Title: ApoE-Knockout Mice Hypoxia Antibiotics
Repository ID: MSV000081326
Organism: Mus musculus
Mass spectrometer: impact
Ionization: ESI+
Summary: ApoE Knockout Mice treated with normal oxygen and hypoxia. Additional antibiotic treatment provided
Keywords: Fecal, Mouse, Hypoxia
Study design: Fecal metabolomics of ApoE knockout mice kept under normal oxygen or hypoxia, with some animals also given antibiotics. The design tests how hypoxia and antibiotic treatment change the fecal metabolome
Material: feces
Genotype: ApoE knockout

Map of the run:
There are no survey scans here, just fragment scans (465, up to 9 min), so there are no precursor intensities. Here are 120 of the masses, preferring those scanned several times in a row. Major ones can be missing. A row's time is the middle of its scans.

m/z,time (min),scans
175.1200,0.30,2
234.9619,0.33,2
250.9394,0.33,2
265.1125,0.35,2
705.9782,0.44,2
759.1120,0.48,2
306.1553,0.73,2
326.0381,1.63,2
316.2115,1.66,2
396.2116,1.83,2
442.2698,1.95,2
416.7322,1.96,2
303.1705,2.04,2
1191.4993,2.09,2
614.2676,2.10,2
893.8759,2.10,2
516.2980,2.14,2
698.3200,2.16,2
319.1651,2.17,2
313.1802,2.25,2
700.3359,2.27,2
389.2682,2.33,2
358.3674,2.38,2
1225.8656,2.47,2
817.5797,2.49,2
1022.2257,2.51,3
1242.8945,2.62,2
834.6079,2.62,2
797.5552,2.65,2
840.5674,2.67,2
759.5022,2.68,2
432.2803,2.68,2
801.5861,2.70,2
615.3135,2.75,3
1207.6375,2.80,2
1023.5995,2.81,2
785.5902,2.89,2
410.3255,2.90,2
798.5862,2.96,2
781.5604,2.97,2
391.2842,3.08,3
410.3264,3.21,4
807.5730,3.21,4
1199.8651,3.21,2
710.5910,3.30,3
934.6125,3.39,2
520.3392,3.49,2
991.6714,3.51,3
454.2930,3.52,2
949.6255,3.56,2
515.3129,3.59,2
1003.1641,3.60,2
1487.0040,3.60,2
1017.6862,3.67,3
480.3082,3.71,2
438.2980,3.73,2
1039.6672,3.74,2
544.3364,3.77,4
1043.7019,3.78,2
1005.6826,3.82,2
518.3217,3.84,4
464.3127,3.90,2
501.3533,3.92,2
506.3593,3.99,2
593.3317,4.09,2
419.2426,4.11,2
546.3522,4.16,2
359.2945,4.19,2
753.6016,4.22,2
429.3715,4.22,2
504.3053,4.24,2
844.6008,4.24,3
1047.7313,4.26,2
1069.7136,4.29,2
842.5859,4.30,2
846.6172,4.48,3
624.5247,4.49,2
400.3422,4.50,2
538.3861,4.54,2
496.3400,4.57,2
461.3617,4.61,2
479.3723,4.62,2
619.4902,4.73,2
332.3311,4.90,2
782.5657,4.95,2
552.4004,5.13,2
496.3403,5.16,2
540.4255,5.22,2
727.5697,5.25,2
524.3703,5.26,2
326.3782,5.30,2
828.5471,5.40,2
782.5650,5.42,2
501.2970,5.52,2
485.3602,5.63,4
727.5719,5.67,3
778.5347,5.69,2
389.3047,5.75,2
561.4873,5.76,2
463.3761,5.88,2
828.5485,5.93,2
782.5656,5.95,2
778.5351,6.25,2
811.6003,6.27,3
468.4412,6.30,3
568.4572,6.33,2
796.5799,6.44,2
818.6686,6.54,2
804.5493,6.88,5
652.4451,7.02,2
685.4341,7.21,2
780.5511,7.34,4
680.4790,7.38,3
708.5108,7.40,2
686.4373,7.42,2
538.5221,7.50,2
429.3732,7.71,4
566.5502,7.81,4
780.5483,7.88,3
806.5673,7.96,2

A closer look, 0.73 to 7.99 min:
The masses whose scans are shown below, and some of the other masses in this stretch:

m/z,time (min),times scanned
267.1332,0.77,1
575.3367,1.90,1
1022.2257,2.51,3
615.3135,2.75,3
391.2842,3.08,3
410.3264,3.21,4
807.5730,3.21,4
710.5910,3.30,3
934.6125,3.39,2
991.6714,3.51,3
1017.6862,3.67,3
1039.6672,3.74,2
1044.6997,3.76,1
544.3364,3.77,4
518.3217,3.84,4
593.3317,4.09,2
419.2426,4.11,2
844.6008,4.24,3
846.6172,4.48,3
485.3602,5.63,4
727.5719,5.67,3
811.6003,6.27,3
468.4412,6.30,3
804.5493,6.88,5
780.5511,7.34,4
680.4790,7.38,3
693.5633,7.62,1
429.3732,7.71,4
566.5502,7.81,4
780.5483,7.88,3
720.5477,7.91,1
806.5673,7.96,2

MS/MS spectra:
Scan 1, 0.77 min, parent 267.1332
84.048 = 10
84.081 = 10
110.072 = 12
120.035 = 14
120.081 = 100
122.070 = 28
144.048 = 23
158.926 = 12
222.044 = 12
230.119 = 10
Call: Ion C13H19N2O4+, likely [M+H]+ of C13H18N2O4; structure open. Class: Carboxylic acids and derivatives. This scan alone may not settle the call.
Assigned peaks: 84.081 C5H10N+; 120.081 C8H10N+

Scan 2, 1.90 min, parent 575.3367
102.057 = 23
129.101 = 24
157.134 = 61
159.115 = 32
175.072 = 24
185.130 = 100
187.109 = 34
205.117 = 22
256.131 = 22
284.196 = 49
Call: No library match. Formula: undetermined. Fragments with one fitting formula: 157.134 C8H17N2O+.

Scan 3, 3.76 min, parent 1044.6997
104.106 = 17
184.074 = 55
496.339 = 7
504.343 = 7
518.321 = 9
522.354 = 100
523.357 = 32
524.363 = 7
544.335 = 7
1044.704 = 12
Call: Composition C52H105N2O14P2+; not identified further. What was isolated is the M+1 isotope of that ion.

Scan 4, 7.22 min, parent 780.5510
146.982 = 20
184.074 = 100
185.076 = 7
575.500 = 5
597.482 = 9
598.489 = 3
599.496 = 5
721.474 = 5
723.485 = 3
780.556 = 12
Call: Ion formula probably C42H80NNaO8P+.
Assigned peaks: 146.982 C2H5NaO4P+; 575.500 C35H68NaO4+; 780.556 C42H80NNaO8P+ (precursor)

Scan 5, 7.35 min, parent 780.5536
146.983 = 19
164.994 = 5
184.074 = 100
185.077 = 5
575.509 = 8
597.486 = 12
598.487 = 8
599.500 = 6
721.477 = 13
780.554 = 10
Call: Ion formula probably C42H80NNaO8P+.
Assigned peaks: 146.983 C2H5NaO4P+; 721.477 C39H71NaO8P+ loss of C3H9N; 780.554 C42H80NNaO8P+ (precursor)

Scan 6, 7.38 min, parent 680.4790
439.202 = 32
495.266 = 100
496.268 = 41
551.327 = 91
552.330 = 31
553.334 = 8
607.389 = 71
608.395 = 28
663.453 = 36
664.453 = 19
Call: [M+NH4]+ of C42H63O4P, probably Tris(2,4-di-tert-butylphenyl)phosphate, CC(C)(C)c1ccc(OP(=O)(Oc2ccc(C(C)(C)C)cc2C(C)(C)C)Oc2ccc(C(C)(C)C)cc2C(C)(C)C)c(C(C)(C)C)c1.
Assigned peaks: 439.202 C26H32O4P+; 495.266 C30H40O4P+; 551.327 C34H48O4P+; 607.389 C38H56O4P+ loss of C4H11N; 663.453 C42H64O4P+ loss of NH3; 664.453 C41H63NO4P+ loss of CH4
Ranked candidates for C42H63O4P [M+NH4]+: 80% Tris(2,4-di-tert-butylphenyl)phosphate, CC(C)(C)c1ccc(OP(=O)(Oc2ccc(C(C)(C)C)cc2C(C)(C)C)Oc2ccc(C(C)(C)C)cc2C(C)(C)C)c(C(C)(C)C)c1; 20% not listed

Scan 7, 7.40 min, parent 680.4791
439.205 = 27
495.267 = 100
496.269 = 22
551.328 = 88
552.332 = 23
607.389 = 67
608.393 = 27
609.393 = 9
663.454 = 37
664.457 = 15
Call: [M+NH4]+ of C42H63O4P, probably Tris(2,4-di-tert-butylphenyl)phosphate, CC(C)(C)c1ccc(OP(=O)(Oc2ccc(C(C)(C)C)cc2C(C)(C)C)Oc2ccc(C(C)(C)C)cc2C(C)(C)C)c(C(C)(C)C)c1.
Assigned peaks: 439.205 C26H32O4P+; 495.267 C30H40O4P+; 551.328 C34H48O4P+; 607.389 C38H56O4P+ loss of C4H11N; 663.454 C42H64O4P+ loss of NH3
Ranked candidates for C42H63O4P [M+NH4]+: 80% Tris(2,4-di-tert-butylphenyl)phosphate, CC(C)(C)c1ccc(OP(=O)(Oc2ccc(C(C)(C)C)cc2C(C)(C)C)Oc2ccc(C(C)(C)C)cc2C(C)(C)C)c(C(C)(C)C)c1; 20% not listed

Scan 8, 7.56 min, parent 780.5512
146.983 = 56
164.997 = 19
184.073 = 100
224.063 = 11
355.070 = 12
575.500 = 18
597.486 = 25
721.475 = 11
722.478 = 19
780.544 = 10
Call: Probably PC 36:5, C44H78NO8P, as [M+H]+.
Assigned peaks: 722.478 C40H69NO8P+ loss of C4H10

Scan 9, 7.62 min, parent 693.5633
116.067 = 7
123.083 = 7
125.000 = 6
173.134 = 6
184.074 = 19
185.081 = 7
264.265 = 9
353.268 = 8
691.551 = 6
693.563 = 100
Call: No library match. Formula: undetermined. Fragments with one fitting formula: 173.134 C13H17+.

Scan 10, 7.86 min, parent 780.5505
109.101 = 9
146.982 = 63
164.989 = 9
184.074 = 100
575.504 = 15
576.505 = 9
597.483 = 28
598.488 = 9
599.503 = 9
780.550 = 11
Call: Ion formula probably C42H80NNaO8P+.
Assigned peaks: 109.101 C8H13+; 146.982 C2H5NaO4P+

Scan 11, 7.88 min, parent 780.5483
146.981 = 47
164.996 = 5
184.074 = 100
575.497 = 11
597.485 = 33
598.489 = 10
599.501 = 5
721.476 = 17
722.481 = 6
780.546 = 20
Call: Ion formula probably C42H80NNaO8P+.
Assigned peaks: 599.501 C37H68NaO4+; 721.476 C39H71NaO8P+ loss of C3H9N; 780.546 C42H80NNaO8P+ (precursor)

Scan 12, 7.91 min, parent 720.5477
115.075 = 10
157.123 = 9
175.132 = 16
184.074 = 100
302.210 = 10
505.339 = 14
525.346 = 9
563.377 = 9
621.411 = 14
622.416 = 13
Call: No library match. Formula: undetermined. Fragments with one fitting formula: 157.123 C9H17O2+.

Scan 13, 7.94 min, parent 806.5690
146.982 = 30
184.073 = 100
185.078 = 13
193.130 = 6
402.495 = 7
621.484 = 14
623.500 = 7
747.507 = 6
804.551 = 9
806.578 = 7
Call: Probably PC 38:6, C46H80NO8P, as [M+H]+.
Assigned peaks: 184.073 C5H15NO4P+; 621.484 C34H70O7P+; 623.500 C34H72O7P+; 806.578 C46H81NO8P+ (precursor)

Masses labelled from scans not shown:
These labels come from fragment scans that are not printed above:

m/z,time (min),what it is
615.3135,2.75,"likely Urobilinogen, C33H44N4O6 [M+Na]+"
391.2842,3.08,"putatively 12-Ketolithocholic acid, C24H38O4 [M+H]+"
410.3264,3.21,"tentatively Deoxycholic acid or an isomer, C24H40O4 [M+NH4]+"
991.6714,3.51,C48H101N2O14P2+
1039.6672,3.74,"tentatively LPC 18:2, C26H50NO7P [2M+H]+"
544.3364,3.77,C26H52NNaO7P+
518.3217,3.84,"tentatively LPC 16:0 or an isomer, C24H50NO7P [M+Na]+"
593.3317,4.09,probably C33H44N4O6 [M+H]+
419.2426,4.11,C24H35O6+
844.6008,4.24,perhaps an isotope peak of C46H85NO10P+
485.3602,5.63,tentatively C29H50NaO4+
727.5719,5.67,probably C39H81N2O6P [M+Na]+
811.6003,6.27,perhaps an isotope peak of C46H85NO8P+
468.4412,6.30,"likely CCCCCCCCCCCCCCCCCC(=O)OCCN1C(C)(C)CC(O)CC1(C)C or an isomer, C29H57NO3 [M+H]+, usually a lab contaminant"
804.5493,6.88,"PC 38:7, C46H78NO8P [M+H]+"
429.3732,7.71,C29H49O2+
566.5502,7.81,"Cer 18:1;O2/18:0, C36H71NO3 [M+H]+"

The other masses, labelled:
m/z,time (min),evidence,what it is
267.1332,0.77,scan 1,probably C13H18N2O4 [M+H]+
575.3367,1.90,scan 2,unassigned
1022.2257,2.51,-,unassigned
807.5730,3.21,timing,probably [2M+Na]+ of the molecule that gives 410.3264 (tentatively Deoxycholic acid or an isomer)
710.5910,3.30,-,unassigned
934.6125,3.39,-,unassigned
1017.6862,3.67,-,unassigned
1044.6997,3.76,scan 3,perhaps an isotope peak of C52H105N2O14P2+
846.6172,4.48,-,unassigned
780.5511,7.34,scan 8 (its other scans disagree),"likely PC 36:5, C44H78NO8P [M+H]+"
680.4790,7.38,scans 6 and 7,"likely Tris(2,4-di-tert-butylphenyl)phosphate, C42H63O4P [M+NH4]+, usually a lab contaminant"
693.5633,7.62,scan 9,unassigned
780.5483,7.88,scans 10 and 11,tentatively C42H80NNaO8P+
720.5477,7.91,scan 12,unassigned
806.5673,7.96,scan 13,"likely PC 38:6, C46H80NO8P [M+H]+"

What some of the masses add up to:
- At 3.21 min, 2 masses probably come from one molecule, tentatively Deoxycholic acid or an isomer (C24H40O4): 410.3264 [M+NH4]+ and 807.5730 [2M+Na]+.